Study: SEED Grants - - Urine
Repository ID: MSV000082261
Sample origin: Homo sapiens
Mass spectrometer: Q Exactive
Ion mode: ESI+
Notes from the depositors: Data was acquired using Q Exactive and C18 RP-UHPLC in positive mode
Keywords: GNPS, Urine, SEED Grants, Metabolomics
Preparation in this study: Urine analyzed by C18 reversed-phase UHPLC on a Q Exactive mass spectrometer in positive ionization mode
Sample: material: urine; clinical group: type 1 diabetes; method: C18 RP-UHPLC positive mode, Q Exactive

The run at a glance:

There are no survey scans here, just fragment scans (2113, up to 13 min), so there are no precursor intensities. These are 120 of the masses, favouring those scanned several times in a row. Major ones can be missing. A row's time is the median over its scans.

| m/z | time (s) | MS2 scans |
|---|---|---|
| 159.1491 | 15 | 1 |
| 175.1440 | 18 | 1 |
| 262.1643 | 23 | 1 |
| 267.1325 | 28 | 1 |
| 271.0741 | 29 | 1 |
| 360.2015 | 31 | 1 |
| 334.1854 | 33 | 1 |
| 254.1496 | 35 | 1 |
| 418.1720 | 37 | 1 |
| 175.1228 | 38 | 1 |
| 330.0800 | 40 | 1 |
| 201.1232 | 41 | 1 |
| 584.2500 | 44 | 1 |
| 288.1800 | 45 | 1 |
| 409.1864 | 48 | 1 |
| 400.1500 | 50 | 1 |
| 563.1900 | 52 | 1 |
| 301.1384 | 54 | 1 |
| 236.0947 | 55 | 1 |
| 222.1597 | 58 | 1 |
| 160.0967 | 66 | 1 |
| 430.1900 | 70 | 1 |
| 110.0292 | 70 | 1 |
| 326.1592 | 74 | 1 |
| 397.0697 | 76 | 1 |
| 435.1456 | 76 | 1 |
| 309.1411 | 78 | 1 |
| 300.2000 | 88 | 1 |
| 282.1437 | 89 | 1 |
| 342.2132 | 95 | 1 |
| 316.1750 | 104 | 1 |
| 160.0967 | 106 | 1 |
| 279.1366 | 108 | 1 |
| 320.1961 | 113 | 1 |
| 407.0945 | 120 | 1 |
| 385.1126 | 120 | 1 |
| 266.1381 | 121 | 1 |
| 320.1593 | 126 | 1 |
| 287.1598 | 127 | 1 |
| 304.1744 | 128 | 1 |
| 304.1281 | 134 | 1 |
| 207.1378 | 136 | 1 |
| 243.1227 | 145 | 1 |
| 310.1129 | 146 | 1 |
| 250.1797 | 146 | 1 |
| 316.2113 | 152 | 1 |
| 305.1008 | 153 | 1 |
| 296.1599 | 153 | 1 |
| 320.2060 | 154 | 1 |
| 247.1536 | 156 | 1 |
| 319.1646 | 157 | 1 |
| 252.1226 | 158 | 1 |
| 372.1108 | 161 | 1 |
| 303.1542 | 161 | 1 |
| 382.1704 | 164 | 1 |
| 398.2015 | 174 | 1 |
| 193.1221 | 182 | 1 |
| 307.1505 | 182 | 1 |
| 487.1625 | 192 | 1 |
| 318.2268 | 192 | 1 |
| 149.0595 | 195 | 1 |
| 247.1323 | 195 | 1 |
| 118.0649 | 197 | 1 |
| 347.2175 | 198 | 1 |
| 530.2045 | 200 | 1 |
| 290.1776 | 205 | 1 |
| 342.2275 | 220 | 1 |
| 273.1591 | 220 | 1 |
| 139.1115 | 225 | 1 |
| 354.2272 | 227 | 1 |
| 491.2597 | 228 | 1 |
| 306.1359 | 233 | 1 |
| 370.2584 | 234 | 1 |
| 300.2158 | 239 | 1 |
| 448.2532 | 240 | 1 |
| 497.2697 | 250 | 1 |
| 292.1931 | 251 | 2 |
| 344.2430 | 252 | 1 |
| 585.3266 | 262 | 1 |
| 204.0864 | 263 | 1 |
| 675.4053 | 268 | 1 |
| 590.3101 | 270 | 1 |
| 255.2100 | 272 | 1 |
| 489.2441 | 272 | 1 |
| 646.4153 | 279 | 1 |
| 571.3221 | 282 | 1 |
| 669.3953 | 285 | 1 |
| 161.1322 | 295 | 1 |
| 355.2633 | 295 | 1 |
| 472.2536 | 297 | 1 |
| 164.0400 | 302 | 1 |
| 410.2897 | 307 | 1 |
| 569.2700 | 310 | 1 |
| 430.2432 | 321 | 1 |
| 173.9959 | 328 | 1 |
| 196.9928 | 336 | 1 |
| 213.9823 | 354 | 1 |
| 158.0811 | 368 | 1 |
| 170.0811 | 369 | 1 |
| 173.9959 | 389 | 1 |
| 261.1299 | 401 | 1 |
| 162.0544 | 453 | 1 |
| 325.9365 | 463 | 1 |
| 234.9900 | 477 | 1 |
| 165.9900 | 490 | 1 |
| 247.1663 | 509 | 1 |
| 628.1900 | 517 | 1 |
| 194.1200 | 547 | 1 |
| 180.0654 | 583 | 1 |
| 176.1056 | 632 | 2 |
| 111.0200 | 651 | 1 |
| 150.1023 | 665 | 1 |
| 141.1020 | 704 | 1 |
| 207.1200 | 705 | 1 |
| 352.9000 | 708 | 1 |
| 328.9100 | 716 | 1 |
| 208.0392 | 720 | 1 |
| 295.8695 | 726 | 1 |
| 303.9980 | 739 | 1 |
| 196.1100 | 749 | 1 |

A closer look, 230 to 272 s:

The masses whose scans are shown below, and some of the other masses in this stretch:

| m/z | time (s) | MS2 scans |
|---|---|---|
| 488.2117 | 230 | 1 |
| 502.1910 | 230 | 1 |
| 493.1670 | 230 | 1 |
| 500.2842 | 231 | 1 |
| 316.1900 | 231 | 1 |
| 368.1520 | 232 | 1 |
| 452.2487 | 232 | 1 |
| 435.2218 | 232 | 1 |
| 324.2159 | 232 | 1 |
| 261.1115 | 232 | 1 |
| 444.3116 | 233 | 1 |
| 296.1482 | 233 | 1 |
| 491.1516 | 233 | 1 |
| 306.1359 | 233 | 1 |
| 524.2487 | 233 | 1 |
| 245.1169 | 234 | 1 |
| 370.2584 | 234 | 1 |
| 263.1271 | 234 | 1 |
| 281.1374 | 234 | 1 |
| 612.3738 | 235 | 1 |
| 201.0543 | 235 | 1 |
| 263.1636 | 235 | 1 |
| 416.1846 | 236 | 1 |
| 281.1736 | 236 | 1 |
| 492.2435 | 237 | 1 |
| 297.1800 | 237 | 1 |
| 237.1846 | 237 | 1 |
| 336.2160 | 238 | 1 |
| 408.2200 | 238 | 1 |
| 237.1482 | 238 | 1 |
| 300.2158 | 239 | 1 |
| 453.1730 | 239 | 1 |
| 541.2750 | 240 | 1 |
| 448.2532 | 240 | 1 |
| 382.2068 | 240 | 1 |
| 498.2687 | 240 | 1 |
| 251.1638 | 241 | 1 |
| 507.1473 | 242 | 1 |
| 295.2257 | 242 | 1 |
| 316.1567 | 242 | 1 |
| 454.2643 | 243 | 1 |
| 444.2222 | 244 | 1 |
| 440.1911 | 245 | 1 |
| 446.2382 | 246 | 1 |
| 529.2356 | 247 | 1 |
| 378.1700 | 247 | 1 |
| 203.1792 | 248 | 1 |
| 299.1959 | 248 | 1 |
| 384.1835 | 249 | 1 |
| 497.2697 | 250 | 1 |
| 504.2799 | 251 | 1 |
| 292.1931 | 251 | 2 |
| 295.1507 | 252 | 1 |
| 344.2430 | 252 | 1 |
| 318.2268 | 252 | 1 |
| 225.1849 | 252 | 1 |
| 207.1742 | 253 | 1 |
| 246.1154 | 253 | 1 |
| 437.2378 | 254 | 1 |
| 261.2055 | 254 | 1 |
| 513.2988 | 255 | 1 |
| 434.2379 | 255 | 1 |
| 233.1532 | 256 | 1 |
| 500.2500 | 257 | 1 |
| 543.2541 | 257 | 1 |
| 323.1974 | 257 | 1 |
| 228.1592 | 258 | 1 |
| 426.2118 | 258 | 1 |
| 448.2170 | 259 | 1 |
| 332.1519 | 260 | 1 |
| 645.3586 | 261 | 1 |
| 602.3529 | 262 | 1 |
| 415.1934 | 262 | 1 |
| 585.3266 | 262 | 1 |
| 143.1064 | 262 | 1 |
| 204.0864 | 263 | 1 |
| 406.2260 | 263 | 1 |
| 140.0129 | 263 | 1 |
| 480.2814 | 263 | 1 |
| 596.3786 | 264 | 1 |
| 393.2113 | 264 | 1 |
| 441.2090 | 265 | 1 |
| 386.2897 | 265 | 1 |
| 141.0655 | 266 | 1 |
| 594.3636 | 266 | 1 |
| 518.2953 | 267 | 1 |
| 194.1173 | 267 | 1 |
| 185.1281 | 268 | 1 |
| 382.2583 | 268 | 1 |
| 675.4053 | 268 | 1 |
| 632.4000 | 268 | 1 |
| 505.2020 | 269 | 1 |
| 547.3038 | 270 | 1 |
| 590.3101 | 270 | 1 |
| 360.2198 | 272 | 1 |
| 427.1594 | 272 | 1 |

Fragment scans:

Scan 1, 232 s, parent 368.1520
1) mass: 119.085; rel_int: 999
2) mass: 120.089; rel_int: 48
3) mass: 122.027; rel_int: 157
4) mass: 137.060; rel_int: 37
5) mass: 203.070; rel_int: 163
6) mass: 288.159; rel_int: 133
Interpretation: C18H26NO5S+; most likely C18H25NO5S as [M+H]+. No structure assigned. (p = 0.78)

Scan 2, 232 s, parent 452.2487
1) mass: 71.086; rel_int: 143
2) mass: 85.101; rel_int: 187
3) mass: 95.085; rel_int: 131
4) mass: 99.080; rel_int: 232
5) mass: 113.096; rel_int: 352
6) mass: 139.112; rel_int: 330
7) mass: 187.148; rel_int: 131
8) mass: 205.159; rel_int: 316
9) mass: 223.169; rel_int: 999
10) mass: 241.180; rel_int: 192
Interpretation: C20H38NO10+; most likely C20H34O10 as [M+NH4]+. No structure assigned. (p = 0.95)

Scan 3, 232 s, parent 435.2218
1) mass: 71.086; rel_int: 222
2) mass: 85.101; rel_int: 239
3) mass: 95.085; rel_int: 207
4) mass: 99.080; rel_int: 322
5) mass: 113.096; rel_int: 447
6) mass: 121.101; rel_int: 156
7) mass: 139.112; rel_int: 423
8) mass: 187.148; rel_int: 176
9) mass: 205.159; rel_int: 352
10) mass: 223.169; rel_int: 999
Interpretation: Elutes with scan 2, and together they fit one molecule, C20H34O10, as [M+NH4]+ there and [M+H]+ here. The ion is then C20H35O10+.

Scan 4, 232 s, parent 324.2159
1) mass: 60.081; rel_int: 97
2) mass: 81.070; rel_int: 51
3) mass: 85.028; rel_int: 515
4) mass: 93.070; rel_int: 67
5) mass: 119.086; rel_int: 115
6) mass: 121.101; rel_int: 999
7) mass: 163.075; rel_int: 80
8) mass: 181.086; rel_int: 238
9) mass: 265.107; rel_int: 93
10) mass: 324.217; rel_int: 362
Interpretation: Fragments are those of a acylcarnitine. Mass fits CAR 11:3, C18H29NO4, as [M+H]+. The chain is known only by its carbons and double bonds.

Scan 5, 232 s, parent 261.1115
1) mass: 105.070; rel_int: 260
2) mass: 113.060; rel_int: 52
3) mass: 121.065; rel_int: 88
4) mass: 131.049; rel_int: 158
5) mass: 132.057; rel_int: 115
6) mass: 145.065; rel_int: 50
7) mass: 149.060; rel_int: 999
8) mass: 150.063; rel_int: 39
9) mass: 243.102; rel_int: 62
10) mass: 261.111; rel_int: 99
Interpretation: Composition C15H17O4+; not identified further. (p = 1.00) Class: Prenol lipids.

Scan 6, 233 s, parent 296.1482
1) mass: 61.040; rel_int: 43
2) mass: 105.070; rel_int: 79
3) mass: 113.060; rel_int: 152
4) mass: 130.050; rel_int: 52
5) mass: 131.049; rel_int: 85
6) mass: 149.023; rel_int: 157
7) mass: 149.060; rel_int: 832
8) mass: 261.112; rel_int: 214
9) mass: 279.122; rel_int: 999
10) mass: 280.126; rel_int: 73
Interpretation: C15H22NO5+; most likely C15H18O5 as [M+NH4]+. No structure assigned. (p = 0.97).
Chance of each structure for C15H18O5 [M+NH4]+:
- CC(CC(=O)CC(C)c1ccc(C(=O)O)cc1)C(=O)O (in silico) 0.12
- none of these 0.88

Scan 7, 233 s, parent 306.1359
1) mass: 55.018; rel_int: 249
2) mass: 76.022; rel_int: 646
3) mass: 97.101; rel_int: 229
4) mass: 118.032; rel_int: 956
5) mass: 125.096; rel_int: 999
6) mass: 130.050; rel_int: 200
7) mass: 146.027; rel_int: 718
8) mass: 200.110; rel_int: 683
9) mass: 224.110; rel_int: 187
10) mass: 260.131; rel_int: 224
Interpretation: C13H24NO5S+; most likely C13H23NO5S as [M+H]+. No structure assigned. (p = 0.97) Class: Carboxylic acids and derivatives.

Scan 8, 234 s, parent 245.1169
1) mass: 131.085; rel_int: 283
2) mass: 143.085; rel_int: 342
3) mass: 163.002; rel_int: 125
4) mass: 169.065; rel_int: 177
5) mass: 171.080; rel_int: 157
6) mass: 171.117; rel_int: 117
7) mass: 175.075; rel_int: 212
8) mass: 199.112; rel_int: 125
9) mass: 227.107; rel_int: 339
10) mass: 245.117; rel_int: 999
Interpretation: Composition C15H17O3+; not identified further. (p = 1.00)

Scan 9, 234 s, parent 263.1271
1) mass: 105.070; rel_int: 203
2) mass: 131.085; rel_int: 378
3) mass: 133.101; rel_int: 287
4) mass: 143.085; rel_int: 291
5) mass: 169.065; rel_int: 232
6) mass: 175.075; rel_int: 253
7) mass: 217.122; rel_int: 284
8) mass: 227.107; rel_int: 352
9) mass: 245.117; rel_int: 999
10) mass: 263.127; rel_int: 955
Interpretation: Level 3: related to the [M+H]+ ion of parthenolide, C=C1C(=O)OC2C1CCC(C)=CCCC1(C)OC21, with +O -H2 (+13.9793 Da). 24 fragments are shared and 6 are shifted. So [M+H]+ of C15H18O4. The scaffold is a hypothesis.

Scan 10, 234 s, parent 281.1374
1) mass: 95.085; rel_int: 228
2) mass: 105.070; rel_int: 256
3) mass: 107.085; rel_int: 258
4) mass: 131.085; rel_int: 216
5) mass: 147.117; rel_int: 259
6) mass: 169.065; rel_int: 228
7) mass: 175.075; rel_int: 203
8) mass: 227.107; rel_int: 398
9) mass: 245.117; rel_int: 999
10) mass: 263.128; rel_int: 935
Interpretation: Best formula C15H20O5 as [M+H]+; not identified further.

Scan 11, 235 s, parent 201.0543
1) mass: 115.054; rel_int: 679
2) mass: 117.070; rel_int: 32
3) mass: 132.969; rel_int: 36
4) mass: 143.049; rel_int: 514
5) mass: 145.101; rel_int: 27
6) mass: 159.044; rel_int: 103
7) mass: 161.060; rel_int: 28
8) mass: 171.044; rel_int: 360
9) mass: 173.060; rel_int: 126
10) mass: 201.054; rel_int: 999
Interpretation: Composition C12H9O3+; not identified further. (p = 1.00)

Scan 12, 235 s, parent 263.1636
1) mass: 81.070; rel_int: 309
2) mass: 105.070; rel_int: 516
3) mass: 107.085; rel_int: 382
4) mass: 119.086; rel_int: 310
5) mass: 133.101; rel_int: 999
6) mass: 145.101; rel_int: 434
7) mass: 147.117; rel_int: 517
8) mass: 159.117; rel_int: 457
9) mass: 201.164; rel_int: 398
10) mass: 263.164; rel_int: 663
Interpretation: Composition C16H23O3+; not identified further. (p = 1.00)

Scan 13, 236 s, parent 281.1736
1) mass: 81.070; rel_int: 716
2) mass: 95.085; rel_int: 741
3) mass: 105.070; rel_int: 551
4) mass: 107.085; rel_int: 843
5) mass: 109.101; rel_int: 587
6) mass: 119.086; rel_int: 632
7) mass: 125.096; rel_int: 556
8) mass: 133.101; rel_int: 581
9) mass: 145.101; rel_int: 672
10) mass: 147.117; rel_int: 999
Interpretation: Composition C16H25O4+; not identified further. (p = 0.92)

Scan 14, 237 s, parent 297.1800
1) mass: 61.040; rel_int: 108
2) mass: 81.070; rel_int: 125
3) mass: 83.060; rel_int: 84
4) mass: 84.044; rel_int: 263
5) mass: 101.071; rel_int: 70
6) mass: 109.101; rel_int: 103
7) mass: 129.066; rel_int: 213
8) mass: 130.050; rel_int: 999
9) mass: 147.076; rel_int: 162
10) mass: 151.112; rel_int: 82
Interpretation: C15H25N2O4+; most likely C15H24N2O4 as [M+H]+. No structure assigned. (p = 0.74) Class: Carboxylic acids and derivatives.

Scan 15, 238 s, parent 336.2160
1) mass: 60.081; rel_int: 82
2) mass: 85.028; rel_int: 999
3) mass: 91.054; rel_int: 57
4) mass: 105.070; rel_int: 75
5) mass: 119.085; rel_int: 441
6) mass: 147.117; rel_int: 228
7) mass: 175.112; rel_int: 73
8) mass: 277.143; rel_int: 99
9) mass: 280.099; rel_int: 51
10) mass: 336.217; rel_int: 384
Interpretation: Composition C19H30NO4+; not identified further. (p = 1.00)

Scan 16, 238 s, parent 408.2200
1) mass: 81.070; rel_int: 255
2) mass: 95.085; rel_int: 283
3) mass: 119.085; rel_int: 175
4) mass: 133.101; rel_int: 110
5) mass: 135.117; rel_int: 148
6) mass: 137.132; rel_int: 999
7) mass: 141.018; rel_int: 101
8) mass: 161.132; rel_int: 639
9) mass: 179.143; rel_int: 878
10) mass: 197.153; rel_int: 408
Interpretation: C18H34NO9+; most likely C18H30O9 as [M+NH4]+. No structure assigned. (p = 0.97)

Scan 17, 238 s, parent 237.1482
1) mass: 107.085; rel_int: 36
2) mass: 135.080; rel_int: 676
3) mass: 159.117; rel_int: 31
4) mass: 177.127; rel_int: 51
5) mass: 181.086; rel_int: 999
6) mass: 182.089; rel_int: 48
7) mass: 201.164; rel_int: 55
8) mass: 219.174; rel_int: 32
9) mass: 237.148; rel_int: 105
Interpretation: Composition C14H21O3+; not identified further. (p = 1.00)

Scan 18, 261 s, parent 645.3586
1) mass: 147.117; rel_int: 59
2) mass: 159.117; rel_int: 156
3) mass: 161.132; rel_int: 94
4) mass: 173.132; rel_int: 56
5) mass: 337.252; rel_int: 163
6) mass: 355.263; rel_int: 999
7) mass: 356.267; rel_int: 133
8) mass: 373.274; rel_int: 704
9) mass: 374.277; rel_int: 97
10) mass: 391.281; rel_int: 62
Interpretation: Low-mass fragments fit 173.132 C13H17+, 161.132 C12H17+, 159.117 C12H15+, 147.117 C11H15+. Candidate ion formulas, none certain: C31H53N2O12+ 0.20.

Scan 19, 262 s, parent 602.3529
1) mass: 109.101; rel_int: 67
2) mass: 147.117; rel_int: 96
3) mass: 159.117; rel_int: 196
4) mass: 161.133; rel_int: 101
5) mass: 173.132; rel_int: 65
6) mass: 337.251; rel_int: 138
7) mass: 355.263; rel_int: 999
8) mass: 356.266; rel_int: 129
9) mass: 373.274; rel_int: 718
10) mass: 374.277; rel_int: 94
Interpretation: Composition C30H52NO11+; not identified further.

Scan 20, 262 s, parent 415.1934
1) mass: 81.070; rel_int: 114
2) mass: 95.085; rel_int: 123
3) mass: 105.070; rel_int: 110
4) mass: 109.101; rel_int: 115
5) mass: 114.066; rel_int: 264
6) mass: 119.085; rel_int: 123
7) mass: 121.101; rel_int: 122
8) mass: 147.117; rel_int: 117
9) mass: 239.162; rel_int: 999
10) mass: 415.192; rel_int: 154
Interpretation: Mass differences fit C6H8O6 to 239.162. C18H32NaO9+; most likely C18H32O9 as [M+Na]+. No structure assigned. Another ion of the same compound would help confirm this. (p = 0.82)

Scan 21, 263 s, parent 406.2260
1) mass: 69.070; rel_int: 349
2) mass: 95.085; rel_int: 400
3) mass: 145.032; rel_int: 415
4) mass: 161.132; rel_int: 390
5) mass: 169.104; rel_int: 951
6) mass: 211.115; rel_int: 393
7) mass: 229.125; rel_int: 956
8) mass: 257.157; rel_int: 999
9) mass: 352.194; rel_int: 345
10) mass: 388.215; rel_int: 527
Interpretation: Mass differences fit H2O to 388.215, 3 H2O to 352.194. Low-mass fragments fit 161.132 C12H17+, 95.085 C7H11+, 69.070 C5H9+. Candidate ion formulas, none certain: C19H36NO6S+ 0.28.

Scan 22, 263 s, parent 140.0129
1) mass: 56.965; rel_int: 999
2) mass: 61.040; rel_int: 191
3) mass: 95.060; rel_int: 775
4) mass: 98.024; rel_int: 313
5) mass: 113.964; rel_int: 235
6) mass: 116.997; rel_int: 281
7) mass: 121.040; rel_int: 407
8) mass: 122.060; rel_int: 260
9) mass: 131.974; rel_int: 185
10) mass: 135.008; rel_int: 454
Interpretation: Not annotated.

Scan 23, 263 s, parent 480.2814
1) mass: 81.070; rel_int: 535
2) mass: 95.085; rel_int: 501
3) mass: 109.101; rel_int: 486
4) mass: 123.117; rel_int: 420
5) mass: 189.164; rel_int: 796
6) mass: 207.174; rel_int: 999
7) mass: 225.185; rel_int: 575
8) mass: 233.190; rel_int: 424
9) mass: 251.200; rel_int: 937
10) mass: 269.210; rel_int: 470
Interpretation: Best ion formula, uncertain: C22H42NO10+. A better scan would help confirm this. (p = 0.69)

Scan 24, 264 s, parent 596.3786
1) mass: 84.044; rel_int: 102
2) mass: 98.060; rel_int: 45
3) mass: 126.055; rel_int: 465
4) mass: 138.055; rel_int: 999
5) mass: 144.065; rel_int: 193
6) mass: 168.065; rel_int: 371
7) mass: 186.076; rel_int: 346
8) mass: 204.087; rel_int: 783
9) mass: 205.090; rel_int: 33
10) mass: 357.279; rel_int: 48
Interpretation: Tentatively CC(=O)NC1C(OC2CC3C4CCC(C(C)CCC(=O)O)C4(C)CCC3C3(C)CCC(O)CC23)OC(CO)C(O)C1O or a related isomer (C32H53NO9, [M+H]+). (p = 0.52).
Chance of each structure for C32H53NO9 [M+H]+:
- CC(=O)NC1C(OC2CC3C4CCC(C(C)CCC(=O)O)C4(C)CCC3C3(C)CCC(O)CC23)OC(CO)C(O)C1O 0.11
- CC(=O)NC1C(OC2CCC3(C)C(C2)CC(O)C2C3CCC3(C)C(C(C)CCC(=O)O)CCC23)OC(CO)C(O)C1O 0.08
- CC(=O)NC1C(OC2CC3CC(O)CCC3(C)C3CCC4(C)C(C(C)CCC(=O)O)CCC4C23)OC(CO)C(O)C1O 0.05
- CC(=O)NC1C(OC2CCC3(C)C(CCC4C3CC(O)C3(C)C(C(C)CCC(=O)O)CCC43)C2)OC(CO)C(O)C1O 0.05
- CC(=O)NC1C(OC2CCC3(C)C(C2)C(O)CC2C4CCC(C(C)CCC(=O)O)C4(C)CCC23)OC(CO)C(O)C1O 0.04
- none of these 0.67

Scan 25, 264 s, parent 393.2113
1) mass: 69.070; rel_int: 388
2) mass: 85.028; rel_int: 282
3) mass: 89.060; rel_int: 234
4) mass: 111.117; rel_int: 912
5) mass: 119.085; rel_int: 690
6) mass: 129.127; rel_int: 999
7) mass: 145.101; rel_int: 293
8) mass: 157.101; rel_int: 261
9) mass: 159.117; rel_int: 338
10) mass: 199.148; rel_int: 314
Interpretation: Appears at about the same time as scan 20, and the two masses fit one molecule, C18H32O9, as [M+Na]+ there and [M+H]+ here. So this ion is probably C18H33O9+.

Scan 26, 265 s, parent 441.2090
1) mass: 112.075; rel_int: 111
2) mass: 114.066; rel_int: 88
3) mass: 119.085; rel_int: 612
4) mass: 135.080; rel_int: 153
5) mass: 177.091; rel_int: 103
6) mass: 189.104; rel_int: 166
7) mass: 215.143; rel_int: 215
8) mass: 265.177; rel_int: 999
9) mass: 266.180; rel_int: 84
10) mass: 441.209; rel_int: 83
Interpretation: Mass differences fit C6H8O6 to 265.177. C20H34NaO9+; most likely C20H34O9 as [M+Na]+. No structure assigned. A better scan would help confirm this. (p = 0.85)

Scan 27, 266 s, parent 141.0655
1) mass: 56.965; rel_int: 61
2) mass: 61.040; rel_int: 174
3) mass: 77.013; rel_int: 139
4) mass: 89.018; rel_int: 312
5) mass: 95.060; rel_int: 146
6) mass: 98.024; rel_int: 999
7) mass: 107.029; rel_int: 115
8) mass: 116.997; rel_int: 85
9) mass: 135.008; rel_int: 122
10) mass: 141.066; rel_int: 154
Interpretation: Mass differences fit CH2O2 to 95.060. C6H9N2O2+; most likely C6H8N2O2 as [M+H]+. No structure assigned. (p = 0.73)

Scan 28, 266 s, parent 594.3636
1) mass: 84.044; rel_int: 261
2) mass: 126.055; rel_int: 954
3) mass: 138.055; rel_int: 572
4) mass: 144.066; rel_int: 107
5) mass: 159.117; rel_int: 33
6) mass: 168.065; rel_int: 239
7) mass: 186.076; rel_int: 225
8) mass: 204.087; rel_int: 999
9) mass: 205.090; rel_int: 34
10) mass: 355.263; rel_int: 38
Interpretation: Tentatively CC(=O)NC1C(OC2C=C3CC(O)CCC3(C)C3CCC4(C)C(C(C)CCC(=O)O)CCC4C23)OC(CO)C(O)C1O or a related isomer (C32H51NO9, [M+H]+). (p = 0.51).
Chance of each structure:
- CC(=O)NC1C(OC2C=C3CC(O)CCC3(C)C3CCC4(C)C(C(C)CCC(=O)O)CCC4C23)OC(CO)C(O)C1O as [M+H]+ 0.34
- CC(=O)NC1C(OC2CCC3(C)C(C2)C(O)C(O)C2C4CCC(C(C)CCC(=O)O)C4(C)CCC23)OC(CO)C(O)C1O as [M+H-H2O]+ 0.08
- none of these 0.58

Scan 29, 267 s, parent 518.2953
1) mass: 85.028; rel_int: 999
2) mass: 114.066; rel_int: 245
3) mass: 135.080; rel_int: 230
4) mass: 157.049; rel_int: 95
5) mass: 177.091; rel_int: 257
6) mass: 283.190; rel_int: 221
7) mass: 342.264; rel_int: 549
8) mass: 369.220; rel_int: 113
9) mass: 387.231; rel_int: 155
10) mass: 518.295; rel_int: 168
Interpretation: Mass differences fit C6H8O6 to 342.264. Low-mass fragments fit 135.080 C9H11O+, 114.066 C4H8N3O+, 85.028 C4H5O2+.

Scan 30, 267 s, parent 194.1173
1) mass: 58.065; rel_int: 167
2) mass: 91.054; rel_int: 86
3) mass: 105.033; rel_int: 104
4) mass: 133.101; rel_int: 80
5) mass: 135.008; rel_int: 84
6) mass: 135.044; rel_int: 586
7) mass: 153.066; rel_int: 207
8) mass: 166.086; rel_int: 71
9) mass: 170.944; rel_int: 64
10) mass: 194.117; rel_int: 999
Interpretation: Mass differences fit C2H4 to 166.086, C3H9N to 135.044. C11H16NO2+; most likely C11H15NO2 as [M+H]+. No structure assigned. (p = 0.80)

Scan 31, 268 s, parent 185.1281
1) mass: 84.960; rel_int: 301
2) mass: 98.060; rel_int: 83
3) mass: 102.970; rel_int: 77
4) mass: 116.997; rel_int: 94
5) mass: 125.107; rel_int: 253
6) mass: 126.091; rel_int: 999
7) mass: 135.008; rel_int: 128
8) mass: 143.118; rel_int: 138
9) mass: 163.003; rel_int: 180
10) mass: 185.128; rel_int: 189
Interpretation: Mass differences fit C2H2O to 143.118, C2H4O2 to 125.107. C9H17N2O2+; most likely C9H16N2O2 as [M+H]+. No structure assigned. (p = 0.76).
Chance of each structure for C9H16N2O2 [M+H]+:
- N-[3-(2-oxopyrrolidin-1-yl)propyl]acetamide, CC(=O)NCCCN1CCCC1=O 0.46
- none of these 0.54

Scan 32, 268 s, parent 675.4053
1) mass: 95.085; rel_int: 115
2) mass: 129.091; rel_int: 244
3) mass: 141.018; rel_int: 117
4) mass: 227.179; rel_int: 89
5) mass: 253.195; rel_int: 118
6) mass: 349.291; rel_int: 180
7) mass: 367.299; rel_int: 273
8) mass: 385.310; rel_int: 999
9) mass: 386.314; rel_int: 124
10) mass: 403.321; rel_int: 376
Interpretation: Low-mass fragments fit 129.091 C7H13O2+, 95.085 C7H11+. Candidate ion formulas, none certain: C36H60NaO10+ 0.11.

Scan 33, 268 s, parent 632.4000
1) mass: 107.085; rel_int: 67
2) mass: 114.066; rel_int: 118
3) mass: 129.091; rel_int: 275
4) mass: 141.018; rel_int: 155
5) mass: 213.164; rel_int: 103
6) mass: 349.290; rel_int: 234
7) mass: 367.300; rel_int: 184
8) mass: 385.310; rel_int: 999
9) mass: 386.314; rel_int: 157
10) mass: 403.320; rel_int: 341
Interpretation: C32H58NO11+; most likely C32H54O11 as [M+NH4]+. No structure assigned.

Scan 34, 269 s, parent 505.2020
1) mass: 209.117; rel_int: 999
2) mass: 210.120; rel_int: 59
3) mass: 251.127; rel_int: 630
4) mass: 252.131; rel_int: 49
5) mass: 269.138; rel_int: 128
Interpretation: Candidate ion formulas, none certain: C21H33N2O12+ 0.75.

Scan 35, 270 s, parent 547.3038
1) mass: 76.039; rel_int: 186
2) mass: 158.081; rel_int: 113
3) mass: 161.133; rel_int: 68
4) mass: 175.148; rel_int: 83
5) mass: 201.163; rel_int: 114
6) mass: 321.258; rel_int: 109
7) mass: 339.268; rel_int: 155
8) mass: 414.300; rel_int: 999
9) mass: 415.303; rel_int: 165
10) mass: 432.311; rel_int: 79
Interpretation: Composition C26H47N2O8S+; not identified further.

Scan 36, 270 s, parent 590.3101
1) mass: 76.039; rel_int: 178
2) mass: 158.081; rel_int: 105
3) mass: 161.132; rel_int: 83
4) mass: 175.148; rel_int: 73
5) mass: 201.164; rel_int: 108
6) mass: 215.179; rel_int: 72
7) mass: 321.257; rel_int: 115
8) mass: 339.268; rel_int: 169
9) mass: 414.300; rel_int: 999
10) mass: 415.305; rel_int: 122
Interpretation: Low-mass fragments fit 161.132 C12H17+, 158.081 C7H12NO3+, 76.039 C2H6NO2+. Candidate ion formulas, none certain: C35H44NO7+ 0.61.

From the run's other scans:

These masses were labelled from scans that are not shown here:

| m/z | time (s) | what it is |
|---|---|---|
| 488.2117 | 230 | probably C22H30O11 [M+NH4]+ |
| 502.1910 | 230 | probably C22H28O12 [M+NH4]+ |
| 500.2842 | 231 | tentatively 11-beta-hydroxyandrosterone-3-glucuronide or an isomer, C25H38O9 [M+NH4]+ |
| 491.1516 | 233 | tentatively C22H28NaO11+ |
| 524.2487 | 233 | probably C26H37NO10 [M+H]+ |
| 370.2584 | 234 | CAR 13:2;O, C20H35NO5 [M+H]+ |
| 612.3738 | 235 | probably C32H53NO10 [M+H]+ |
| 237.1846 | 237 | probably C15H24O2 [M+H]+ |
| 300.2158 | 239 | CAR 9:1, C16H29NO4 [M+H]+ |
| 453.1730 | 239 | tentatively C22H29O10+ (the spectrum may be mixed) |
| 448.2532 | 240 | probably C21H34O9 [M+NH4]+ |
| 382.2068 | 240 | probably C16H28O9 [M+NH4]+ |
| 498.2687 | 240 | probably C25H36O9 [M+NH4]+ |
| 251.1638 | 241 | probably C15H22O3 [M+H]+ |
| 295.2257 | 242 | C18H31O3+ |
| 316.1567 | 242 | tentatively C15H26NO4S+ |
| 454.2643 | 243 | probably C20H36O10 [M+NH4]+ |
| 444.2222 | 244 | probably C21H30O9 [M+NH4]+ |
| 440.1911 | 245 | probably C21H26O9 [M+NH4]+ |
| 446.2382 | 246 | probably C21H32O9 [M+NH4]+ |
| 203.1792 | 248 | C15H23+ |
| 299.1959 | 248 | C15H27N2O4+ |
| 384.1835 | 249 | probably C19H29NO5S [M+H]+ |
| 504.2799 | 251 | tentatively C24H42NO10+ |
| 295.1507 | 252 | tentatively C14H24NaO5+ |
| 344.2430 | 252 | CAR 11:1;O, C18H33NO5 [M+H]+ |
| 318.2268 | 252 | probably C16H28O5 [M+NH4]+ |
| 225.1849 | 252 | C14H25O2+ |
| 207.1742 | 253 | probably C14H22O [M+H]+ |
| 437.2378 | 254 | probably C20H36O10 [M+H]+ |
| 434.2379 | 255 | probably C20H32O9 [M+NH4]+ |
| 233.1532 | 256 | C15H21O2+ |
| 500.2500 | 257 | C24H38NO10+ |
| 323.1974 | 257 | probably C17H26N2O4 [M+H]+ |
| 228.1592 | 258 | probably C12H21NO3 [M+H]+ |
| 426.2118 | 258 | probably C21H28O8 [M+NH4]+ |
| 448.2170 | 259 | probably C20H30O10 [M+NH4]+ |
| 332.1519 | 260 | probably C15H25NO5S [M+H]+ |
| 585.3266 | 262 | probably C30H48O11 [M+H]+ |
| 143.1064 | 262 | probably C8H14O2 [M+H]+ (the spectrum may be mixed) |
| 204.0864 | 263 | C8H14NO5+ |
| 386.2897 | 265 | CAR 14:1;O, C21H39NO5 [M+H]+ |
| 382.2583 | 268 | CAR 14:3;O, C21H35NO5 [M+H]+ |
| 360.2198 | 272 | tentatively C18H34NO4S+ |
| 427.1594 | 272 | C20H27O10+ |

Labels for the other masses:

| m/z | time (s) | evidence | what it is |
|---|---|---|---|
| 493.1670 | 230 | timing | probably [M+Na]+ of the molecule that gives 488.2117 (C22H30O11) |
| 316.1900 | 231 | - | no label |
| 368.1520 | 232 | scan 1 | probably C18H25NO5S [M+H]+ |
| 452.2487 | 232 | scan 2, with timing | probably [M+NH4]+ of the molecule that gives 435.2218 (C20H34O10) |
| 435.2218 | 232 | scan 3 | probably C20H34O10 [M+H]+ |
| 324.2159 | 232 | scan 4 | CAR 11:3, C18H29NO4 [M+H]+ |
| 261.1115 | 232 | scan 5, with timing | probably [M+H-H2O]+ of the molecule that gives 296.1482 (C15H18O5) |
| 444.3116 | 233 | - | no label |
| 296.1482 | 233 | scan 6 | probably C15H18O5 [M+NH4]+ |
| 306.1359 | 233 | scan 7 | probably C13H23NO5S [M+H]+ |
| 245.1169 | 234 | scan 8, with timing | probably [M+H-2H2O]+ of the molecule that gives 281.1374 (C15H20O5) |
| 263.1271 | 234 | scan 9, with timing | probably [M+H-H2O]+ of the molecule that gives 281.1374 (C15H20O5) |
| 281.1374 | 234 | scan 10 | probably C15H20O5 [M+H]+ |
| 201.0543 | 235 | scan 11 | C12H9O3+ |
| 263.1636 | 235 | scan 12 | C16H23O3+ |
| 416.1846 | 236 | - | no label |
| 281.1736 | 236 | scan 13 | C16H25O4+ |
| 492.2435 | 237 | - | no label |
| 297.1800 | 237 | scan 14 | probably C15H24N2O4 [M+H]+ |
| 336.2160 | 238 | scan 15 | C19H30NO4+ |
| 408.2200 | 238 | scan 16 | probably C18H30O9 [M+NH4]+ |
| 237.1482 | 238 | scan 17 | C14H21O3+ |
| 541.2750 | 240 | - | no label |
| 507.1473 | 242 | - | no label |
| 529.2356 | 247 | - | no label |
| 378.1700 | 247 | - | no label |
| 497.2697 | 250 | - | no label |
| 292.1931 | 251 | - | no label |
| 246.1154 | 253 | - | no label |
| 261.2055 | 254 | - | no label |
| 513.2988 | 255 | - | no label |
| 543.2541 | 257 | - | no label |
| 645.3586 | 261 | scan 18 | no label |
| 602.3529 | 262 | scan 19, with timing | probably [M+NH4]+ of the molecule that gives 585.3266 (C30H48O11) |
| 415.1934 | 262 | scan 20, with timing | probably [M+Na]+ of the molecule that gives 393.2113 (C18H32O9) |
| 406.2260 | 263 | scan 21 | no label |
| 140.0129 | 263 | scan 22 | no label |
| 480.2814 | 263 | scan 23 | tentatively C22H42NO10+ |
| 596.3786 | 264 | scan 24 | tentatively CC(=O)NC1C(OC2CC3C4CCC(C(C)CCC(=O)O)C4(C)CCC3C3(C)CCC(O)CC23)OC(CO)C(O)C1O or an isomer, C32H53NO9 [M+H]+ |
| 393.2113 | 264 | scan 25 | probably C18H32O9 [M+H]+ |
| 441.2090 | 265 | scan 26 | probably C20H34O9 [M+Na]+ |
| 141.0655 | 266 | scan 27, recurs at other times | probably C6H8N2O2 [M+H]+ (perhaps background, or a peak's tail) |
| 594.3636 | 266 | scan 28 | tentatively CC(=O)NC1C(OC2C=C3CC(O)CCC3(C)C3CCC4(C)C(C(C)CCC(=O)O)CCC4C23)OC(CO)C(O)C1O or an isomer, C32H51NO9 [M+H]+ |
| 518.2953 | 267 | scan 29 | no label |
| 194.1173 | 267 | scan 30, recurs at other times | probably C11H15NO2 [M+H]+ (perhaps background, or a peak's tail) |
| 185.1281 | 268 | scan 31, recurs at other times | probably C9H16N2O2 [M+H]+ (perhaps background, or a peak's tail) |
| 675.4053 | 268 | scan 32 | no label |
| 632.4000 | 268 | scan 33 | probably C32H54O11 [M+NH4]+ |
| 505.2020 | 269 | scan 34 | no label |
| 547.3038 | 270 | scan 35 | probably C26H47N2O8S+ |
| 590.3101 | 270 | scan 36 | no label |

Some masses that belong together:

- At 230 s, 2 masses probably come from one molecule, C22H30O11: 488.2117 [M+NH4]+ and 493.1670 [M+Na]+.
- At 232 s, 2 masses probably come from one molecule, C20H34O10: 435.2218 [M+H]+ and 452.2487 [M+NH4]+.
- At 233 s, 2 masses probably come from one molecule, C15H18O5: 296.1482 [M+NH4]+ and 261.1115 [M+H-H2O]+.
- At 234 s, 3 masses probably come from one molecule, C15H20O5: 281.1374 [M+H]+, 263.1271 [M+H-H2O]+ and 245.1169 [M+H-2H2O]+.
- At 262 s, 2 masses probably come from one molecule, C30H48O11: 585.3266 [M+H]+ and 602.3529 [M+NH4]+.
- At 264 s, 2 masses probably come from one molecule, C18H32O9: 393.2113 [M+H]+ and 415.1934 [M+Na]+.